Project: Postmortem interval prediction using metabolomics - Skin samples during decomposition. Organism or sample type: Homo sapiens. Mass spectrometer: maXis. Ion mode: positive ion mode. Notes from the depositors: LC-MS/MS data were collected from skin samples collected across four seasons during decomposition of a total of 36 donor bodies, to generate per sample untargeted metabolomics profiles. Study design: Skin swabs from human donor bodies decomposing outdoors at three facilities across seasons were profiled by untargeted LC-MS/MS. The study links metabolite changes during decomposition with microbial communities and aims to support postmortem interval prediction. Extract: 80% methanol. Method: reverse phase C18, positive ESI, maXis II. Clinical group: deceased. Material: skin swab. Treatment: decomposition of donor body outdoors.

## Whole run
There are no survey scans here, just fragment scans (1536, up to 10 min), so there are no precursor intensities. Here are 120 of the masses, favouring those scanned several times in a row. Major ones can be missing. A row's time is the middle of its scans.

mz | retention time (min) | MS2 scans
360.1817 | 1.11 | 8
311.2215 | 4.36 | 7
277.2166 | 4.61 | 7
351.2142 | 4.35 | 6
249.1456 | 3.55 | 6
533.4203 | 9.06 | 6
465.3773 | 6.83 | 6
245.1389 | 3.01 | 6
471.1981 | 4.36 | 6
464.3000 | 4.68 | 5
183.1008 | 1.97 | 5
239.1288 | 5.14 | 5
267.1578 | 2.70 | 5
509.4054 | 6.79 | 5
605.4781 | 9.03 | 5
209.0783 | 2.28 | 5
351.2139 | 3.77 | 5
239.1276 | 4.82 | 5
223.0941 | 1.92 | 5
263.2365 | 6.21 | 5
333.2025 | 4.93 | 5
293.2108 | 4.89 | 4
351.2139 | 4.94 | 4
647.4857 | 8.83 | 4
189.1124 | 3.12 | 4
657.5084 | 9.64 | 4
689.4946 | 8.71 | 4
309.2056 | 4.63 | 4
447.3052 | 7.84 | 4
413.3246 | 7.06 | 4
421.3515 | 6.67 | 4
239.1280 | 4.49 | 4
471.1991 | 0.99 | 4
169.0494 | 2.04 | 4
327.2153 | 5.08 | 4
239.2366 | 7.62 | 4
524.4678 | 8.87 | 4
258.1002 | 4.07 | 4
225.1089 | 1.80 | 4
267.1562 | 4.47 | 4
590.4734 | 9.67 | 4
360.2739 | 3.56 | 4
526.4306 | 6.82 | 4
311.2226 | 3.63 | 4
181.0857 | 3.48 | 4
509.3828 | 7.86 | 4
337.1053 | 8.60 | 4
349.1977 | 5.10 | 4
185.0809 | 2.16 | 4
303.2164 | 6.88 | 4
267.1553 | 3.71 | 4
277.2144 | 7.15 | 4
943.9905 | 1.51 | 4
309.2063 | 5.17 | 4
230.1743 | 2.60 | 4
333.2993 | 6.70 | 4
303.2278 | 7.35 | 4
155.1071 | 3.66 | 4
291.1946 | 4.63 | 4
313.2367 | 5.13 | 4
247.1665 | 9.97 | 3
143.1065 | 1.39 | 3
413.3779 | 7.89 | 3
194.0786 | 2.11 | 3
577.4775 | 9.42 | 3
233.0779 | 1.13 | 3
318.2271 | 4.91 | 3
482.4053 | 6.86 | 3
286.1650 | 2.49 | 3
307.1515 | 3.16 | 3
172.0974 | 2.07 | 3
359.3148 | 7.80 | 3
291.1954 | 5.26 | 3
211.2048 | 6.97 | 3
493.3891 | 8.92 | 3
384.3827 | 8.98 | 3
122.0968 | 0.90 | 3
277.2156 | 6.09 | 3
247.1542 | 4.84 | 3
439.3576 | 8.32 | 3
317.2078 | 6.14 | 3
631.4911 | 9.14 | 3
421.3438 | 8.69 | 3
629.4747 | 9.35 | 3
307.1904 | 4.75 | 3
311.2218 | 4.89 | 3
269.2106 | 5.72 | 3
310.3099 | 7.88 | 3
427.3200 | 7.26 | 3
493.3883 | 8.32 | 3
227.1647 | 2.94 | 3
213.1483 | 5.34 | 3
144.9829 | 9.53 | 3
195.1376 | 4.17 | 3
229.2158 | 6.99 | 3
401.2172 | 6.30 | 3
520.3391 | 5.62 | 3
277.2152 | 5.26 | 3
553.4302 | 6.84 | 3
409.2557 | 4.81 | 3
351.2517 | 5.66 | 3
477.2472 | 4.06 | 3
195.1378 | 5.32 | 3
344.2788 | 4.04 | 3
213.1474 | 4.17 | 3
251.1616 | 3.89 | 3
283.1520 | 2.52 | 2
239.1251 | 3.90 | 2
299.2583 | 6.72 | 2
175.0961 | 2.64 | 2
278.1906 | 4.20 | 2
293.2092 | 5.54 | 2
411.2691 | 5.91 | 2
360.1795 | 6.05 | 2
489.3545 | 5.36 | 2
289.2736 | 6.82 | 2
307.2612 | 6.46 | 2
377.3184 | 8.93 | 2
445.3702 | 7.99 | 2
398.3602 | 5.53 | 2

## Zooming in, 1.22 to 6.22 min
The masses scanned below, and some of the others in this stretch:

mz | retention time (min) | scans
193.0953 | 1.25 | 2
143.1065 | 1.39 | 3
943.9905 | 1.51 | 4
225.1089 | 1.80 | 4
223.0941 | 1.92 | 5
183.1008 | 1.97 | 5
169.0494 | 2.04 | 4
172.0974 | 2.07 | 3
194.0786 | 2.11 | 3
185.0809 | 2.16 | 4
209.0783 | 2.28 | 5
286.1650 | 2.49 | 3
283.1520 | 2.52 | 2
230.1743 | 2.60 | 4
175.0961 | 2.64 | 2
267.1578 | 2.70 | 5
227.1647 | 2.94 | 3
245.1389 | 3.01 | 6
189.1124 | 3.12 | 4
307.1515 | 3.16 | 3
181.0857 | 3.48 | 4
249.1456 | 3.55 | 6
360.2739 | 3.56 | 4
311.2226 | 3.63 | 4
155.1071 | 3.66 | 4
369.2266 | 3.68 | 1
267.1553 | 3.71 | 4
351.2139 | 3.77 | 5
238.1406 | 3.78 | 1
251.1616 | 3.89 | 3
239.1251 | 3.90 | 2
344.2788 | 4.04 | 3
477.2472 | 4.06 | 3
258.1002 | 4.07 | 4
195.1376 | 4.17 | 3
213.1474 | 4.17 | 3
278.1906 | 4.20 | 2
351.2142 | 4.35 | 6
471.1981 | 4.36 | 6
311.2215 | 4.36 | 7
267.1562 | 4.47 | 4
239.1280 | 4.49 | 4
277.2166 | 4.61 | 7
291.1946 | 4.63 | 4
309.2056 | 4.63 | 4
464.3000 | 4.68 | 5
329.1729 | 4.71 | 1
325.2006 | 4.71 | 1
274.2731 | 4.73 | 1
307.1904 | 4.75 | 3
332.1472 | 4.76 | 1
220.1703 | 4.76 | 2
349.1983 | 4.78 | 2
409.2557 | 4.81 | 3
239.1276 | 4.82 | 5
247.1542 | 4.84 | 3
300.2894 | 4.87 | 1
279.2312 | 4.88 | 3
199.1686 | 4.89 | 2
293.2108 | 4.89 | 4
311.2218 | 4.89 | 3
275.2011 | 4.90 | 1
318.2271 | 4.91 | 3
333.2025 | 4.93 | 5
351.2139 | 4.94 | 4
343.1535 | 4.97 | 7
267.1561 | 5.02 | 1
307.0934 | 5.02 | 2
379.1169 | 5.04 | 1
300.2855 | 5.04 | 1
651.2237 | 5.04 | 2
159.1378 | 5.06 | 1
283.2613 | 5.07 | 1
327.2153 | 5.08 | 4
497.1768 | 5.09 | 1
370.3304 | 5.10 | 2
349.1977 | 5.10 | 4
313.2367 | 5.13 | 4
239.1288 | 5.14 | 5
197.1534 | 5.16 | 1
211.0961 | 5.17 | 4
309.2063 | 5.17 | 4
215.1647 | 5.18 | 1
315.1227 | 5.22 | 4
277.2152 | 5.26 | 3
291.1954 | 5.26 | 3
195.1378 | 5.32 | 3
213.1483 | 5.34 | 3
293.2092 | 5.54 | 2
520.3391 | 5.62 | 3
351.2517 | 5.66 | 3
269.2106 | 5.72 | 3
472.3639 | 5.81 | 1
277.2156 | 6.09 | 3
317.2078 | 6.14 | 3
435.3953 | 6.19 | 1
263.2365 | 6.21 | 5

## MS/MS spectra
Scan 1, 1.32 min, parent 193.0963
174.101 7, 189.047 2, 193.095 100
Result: The ion is C8H14N2NaO2+. This ion alone may not settle the call.

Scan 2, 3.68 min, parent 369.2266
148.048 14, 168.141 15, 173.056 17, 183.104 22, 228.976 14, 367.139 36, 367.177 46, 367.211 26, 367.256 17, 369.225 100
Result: Unassigned.

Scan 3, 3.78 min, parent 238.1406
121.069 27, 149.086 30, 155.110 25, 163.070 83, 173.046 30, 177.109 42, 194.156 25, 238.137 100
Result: The ion is C11H21NNaO3+. This ion alone may not settle the call.

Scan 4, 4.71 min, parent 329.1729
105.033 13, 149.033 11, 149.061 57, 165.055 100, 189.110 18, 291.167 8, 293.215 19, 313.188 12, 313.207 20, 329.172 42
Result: Best ion formula, uncertain: C20H25O4+.
Assigned peaks: m/z 329.172 precursor; m/z 165.055 C9H9O3+; m/z 149.061 C9H9O2+; m/z 105.033 C7H5O+

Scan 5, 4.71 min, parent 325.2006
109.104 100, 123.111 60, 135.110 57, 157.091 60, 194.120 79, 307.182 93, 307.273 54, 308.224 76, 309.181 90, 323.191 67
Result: Best ion formula, uncertain: C18H29O5+. A better scan would help confirm this. Some main peaks are unassigned, so the spectrum may be mixed.

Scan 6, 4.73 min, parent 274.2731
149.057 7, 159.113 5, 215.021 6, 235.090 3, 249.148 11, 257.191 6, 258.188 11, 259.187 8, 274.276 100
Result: The ion is C16H36NO2+. A better scan would help confirm this.

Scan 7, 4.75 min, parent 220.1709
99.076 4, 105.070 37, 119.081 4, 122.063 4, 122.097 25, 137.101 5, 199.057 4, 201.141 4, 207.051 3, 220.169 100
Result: Ion C14H22NO+, likely [M+H]+ of C14H21NO; structure open. A better scan would help confirm this.
Candidates for C14H21NO [M+H]+, with the chance of each: 4-methyl-N-(2-phenylethyl)pentanamide, CC(C)CCC(=O)NCCc1ccccc1 (in silico) 14%; none of these 86%
Assigned peaks: m/z 220.169 precursor; m/z 122.097 C8H12N+ loss of C6H10O; m/z 105.070 C8H9+

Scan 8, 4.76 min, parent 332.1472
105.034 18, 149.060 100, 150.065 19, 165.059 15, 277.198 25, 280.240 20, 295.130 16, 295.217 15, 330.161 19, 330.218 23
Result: The ion is C18H22NO5+. A better scan would help confirm this. Some main peaks are unassigned, so the spectrum may be mixed.

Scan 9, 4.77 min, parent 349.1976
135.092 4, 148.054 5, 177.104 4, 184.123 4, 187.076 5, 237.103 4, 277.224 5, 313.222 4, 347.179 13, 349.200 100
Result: The ion is C18H30NaO5+. This ion alone may not settle the call.

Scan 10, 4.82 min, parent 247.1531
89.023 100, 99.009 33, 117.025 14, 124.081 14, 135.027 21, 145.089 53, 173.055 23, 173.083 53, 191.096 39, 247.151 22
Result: Ion C12H23O5+, likely [M+H]+ of C12H22O5; structure open. A better scan would help confirm this.
Candidates for C12H22O5 [M+H]+, with the chance of each: dibutyl (s)-malate, CCCCOC(=O)CC(O)C(=O)OCCCC 17%; butyl 2-(2-butoxy-2-oxoethoxy)acetate, CCCCOC(=O)COCC(=O)OCCCC 5%; none of these 78%
Assigned peaks: m/z 247.151 precursor; m/z 173.083 C8H13O4+ loss of C4H10O; m/z 135.027 C4H7O5+; m/z 99.009 C4H3O3+; m/z 89.023 C3H5O3+

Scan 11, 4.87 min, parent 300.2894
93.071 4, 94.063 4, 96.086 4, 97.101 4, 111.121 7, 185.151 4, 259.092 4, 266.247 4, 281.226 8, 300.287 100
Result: Best ion formula, uncertain: C18H38NO2+.

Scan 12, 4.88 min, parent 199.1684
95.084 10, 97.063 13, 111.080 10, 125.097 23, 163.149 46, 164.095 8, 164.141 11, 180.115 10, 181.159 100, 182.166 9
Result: [M+H]+ of C12H22O2; a weak lead is gamma-Dodecalactone, CCCCCCCCC1CCC(=O)O1 or something close to it. Likely class: Lactones.
Assigned peaks: m/z 181.159 C12H21O+ loss of H2O; m/z 163.149 C12H19+ loss of 2 H2O; m/z 125.097 C8H13O+ loss of C4H10O; m/z 111.080 C7H11O+ loss of C5H12O; m/z 95.084 C7H11+

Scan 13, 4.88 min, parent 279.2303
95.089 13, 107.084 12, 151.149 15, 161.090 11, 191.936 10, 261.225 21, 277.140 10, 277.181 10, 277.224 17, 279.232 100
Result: The ion is C18H31O2+. A better scan would help confirm this.

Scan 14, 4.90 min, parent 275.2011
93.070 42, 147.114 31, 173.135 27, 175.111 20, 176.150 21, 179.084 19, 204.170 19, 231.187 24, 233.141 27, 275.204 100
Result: The ion is C18H27O2+. A better scan would help confirm this. Some main peaks are unassigned, so the spectrum may be mixed.

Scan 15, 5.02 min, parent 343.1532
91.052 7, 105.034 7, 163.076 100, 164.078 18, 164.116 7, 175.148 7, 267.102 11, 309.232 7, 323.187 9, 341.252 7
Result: [M+H]+ of C20H22O5; best candidate, uncertain: Di(propylene glycol) dibenzoate, CC(COCC(C)OC(=O)c1ccccc1)OC(=O)c1ccccc1.
Candidates for C20H22O5 [M+H]+, with the chance of each: Di(propylene glycol) dibenzoate, CC(COCC(C)OC(=O)c1ccccc1)OC(=O)c1ccccc1 63%; 2-(2-benzoyloxypropoxy)propyl benzoate, CC(COC(=O)c1ccccc1)OCC(C)OC(=O)c1ccccc1 3%; none of these 34%
Assigned peaks: m/z 267.102 C17H15O3+ loss of C3H8O2; m/z 175.148 C13H19+; m/z 163.076 C10H11O2+; m/z 105.034 C7H5O+

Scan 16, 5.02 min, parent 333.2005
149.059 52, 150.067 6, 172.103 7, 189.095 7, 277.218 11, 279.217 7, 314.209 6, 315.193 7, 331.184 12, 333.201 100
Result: Best ion formula, uncertain: C18H30NaO4+. This ion alone may not settle the call.

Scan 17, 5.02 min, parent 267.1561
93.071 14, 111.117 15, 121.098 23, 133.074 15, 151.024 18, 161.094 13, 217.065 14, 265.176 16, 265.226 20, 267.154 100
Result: Mass differences fit C6H10O4 to 121.098. Small ions: 111.117 C8H15+, 93.071 C7H9+.

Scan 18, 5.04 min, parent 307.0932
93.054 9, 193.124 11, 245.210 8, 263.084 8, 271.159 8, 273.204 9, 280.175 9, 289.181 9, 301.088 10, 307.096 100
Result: Best ion formula, uncertain: C17H16NaO4+. This ion alone may not settle the call.

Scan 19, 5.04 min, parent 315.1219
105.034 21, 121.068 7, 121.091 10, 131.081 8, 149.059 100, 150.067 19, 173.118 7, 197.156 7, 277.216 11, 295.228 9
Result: Ion C18H19O5+, likely [M+H]+ of C18H18O5; structure open.
Candidates for C18H18O5 [M+H]+, with the chance of each: Diethylene glycol dibenzoate, O=C(OCCOCCOC(=O)c1ccccc1)c1ccccc1 43%; none of these 57%
Assigned peaks: m/z 149.059 C9H9O2+; m/z 105.034 C7H5O+

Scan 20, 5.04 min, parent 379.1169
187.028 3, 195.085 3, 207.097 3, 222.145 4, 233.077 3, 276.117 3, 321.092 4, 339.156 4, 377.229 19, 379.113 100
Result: Best ion formula, uncertain: C20H20NaO6+. This ion alone may not settle the call.

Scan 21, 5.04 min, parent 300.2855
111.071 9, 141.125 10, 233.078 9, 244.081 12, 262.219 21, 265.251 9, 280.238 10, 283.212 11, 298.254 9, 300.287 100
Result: Best ion formula, uncertain: C18H38NO2+. A better scan would help confirm this.

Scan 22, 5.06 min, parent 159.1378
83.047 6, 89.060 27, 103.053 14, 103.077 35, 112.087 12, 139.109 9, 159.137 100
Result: Ion C9H19O2+, likely [M+H]+ of C9H18O2; structure open. A better scan would help confirm this.
Candidates for C9H18O2 [M+H]+, with the chance of each: Methyl n-octanoate, CCCCCCCC(=O)OC 38%; Perlargonic acid, CCCCCCCCC(=O)O 10%; butyl (2R)-2-methylbutanoate, CCCCOC(=O)C(C)CC 4%; none of these 48%
Assigned peaks: m/z 159.137 precursor; m/z 103.077 C5H11O2+ loss of C4H8

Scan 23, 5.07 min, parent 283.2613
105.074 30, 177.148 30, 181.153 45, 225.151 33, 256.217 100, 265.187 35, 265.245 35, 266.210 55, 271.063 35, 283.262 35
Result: Best ion formula, uncertain: C18H35O2+. A better scan would help confirm this. Some main peaks are unassigned, so the spectrum may be mixed.

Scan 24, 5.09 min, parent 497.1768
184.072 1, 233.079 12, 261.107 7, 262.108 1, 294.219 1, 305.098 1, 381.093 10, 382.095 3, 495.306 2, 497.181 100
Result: Ion C25H30NaO9+, likely [M+Na]+ of C25H30O9; structure open. Likely class: Benzene and substituted derivatives. A better scan would help confirm this.
Assigned peaks: m/z 497.181 precursor; m/z 381.093 C19H18NaO7+; m/z 305.098 C14H18NaO6+

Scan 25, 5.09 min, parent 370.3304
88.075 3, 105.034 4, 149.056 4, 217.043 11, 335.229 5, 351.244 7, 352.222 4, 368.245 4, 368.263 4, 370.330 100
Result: Best ion formula, uncertain: C22H44NO3+. A better scan would help confirm this.

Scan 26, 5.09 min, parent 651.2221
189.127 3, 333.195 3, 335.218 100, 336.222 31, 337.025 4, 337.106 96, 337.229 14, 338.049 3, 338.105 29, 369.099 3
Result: The ion is C36H36NaO10+.

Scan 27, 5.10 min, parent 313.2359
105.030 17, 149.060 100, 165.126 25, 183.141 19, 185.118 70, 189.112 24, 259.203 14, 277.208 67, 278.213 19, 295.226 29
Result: Best ion formula, uncertain: C18H33O4+.
Assigned peaks: m/z 295.226 C18H31O3+ loss of H2O; m/z 259.203 C18H27O+ loss of 3 H2O; m/z 189.112 C9H17O4+; m/z 185.118 C10H17O3+; m/z 165.126 C11H17O+; m/z 149.060 C9H9O2+

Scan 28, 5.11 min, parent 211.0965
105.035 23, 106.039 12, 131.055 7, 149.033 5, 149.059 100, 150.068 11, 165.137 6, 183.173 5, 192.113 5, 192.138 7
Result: Likely 2-(2-Hydroxyethoxy)ethyl benzoate, O=C(OCCOCCO)c1ccccc1 (C11H14O4, [M+H]+). Likely class: Benzene and substituted derivatives. A better scan would help confirm this.
Candidates for C11H14O4 [M+H]+, with the chance of each: 2-(2-Hydroxyethoxy)ethyl benzoate, O=C(OCCOCCO)c1ccccc1 76%; none of these 24%
Assigned peaks: m/z 149.059 C9H9O2+ (*CCOC(=O)c1ccccc1); m/z 105.035 C7H5O+ benzoyl

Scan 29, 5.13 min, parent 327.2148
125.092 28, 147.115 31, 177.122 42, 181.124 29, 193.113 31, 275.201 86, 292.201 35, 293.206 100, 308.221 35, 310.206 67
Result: The ion is C18H31O5+. A better scan would help confirm this. Some main peaks are unassigned, so the spectrum may be mixed.

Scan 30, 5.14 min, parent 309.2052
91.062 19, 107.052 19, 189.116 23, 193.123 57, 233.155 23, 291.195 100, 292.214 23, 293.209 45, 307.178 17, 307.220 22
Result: Best ion formula, uncertain: C18H29O4+. Some main peaks are unassigned, so the spectrum may be mixed.

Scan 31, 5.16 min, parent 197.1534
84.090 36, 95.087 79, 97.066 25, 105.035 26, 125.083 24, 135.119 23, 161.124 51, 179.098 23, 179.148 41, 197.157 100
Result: Small ions: 95.087 C7H11+.

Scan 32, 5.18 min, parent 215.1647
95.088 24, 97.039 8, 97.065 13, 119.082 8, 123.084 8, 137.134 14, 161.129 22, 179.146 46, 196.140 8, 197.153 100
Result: Ion C12H23O3+, likely [M+H]+ of C12H22O3; structure open. A better scan would help confirm this.
Assigned peaks: m/z 197.153 C12H21O2+ loss of H2O; m/z 137.134 C10H17+ loss of C2H6O3; m/z 97.065 C6H9O+

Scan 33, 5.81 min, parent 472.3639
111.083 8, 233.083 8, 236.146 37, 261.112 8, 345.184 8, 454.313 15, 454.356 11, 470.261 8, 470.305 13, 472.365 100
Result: Mass differences fit H2O to 454.356.

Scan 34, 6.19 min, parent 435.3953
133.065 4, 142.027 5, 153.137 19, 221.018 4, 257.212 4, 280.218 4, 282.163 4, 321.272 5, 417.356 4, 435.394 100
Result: Candidate ion formulas, none certain: C27H51N2O2+ 0.09.

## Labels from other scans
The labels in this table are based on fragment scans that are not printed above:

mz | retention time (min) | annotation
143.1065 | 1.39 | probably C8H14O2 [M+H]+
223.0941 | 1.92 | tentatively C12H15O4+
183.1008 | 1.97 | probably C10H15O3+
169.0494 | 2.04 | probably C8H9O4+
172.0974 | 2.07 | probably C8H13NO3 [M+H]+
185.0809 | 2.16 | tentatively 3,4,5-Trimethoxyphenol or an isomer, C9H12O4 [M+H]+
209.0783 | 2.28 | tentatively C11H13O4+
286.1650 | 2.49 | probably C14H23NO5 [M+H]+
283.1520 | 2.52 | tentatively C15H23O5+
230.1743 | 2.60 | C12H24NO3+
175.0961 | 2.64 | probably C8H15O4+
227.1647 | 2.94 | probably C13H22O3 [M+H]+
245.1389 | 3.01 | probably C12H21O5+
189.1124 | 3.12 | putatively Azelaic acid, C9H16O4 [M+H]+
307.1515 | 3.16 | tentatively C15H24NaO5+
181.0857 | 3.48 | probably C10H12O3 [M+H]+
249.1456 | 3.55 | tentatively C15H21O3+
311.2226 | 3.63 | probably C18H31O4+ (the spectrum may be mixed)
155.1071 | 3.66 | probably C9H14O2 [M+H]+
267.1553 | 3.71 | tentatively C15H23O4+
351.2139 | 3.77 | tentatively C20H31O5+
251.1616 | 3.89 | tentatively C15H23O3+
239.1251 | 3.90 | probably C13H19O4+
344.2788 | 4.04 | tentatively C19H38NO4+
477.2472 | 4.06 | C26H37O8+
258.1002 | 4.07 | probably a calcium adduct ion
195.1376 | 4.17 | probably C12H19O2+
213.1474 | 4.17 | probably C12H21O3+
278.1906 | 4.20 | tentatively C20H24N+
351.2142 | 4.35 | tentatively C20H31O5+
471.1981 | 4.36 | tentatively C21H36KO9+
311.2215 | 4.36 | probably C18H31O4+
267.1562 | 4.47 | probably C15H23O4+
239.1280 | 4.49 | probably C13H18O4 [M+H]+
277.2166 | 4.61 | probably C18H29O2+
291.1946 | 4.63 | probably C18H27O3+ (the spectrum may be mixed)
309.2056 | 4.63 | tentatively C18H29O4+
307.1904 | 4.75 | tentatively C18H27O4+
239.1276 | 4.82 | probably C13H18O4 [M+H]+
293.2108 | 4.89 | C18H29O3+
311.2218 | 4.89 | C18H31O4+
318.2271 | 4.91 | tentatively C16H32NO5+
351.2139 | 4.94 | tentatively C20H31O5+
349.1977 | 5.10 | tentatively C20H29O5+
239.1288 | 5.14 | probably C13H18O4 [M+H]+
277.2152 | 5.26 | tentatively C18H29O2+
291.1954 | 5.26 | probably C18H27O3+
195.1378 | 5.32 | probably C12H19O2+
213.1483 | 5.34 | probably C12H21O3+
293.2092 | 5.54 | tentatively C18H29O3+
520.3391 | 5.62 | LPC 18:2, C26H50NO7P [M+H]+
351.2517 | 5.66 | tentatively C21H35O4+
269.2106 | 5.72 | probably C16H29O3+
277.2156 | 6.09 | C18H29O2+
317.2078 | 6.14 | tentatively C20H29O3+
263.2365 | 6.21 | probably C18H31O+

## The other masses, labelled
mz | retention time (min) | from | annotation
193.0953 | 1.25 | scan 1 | probably C8H14N2NaO2+
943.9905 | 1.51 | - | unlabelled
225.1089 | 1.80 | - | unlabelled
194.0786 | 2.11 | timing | probably [M+Na]+ of the molecule that gives 172.0974 (C8H13NO3)
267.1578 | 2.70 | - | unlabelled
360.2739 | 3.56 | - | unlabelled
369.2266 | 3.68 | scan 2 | unlabelled
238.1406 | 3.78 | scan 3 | probably C11H21NNaO3+
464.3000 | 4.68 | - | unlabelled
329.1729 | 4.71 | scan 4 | tentatively C20H25O4+
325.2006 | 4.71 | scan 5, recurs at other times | tentatively C18H29O5+ (the spectrum may be mixed) (perhaps background, or a peak's tail)
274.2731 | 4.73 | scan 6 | probably C16H36NO2+
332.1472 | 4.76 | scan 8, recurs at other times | probably C18H22NO5+ (the spectrum may be mixed) (perhaps background, or a peak's tail)
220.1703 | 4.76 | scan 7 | probably C14H21NO [M+H]+
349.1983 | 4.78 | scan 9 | probably C18H30NaO5+
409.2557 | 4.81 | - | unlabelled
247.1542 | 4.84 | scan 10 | probably C12H22O5 [M+H]+
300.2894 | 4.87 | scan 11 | tentatively C18H38NO2+
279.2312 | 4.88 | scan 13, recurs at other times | probably C18H31O2+ (perhaps background, or a peak's tail)
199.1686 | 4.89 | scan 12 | tentatively gamma-Dodecalactone or an isomer, C12H22O2 [M+H]+
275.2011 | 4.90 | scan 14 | probably C18H27O2+ (the spectrum may be mixed)
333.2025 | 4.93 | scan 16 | tentatively C18H30NaO4+
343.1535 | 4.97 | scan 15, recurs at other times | tentatively Di(propylene glycol) dibenzoate, C20H22O5 [M+H]+, usually a lab contaminant (perhaps background, or a peak's tail)
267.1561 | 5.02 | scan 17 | unlabelled
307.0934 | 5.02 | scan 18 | tentatively C17H16NaO4+
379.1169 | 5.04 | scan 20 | tentatively C20H20NaO6+
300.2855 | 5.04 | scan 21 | tentatively C18H38NO2+
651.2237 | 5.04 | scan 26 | probably C36H36NaO10+
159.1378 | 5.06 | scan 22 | probably C9H18O2 [M+H]+
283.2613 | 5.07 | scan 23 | tentatively C18H35O2+ (the spectrum may be mixed)
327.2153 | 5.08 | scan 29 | probably C18H31O5+ (the spectrum may be mixed)
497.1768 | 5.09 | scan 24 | probably C25H30O9 [M+Na]+
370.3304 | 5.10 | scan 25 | tentatively C22H44NO3+
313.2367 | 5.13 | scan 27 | tentatively C18H33O4+
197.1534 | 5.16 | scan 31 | unlabelled
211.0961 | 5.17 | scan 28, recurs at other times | likely 2-(2-Hydroxyethoxy)ethyl benzoate, C11H14O4 [M+H]+, usually a lab contaminant (perhaps background, or a peak's tail)
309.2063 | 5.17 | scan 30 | tentatively C18H29O4+ (the spectrum may be mixed)
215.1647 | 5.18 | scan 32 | probably C12H22O3 [M+H]+
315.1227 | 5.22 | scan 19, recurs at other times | probably C18H18O5 [M+H]+ (perhaps background, or a peak's tail)
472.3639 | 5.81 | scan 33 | unlabelled
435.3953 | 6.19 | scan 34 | unlabelled

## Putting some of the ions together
- At 2.07 min, 2 masses probably come from one molecule, C8H13NO3: 172.0974 [M+H]+ and 194.0786 [M+Na]+.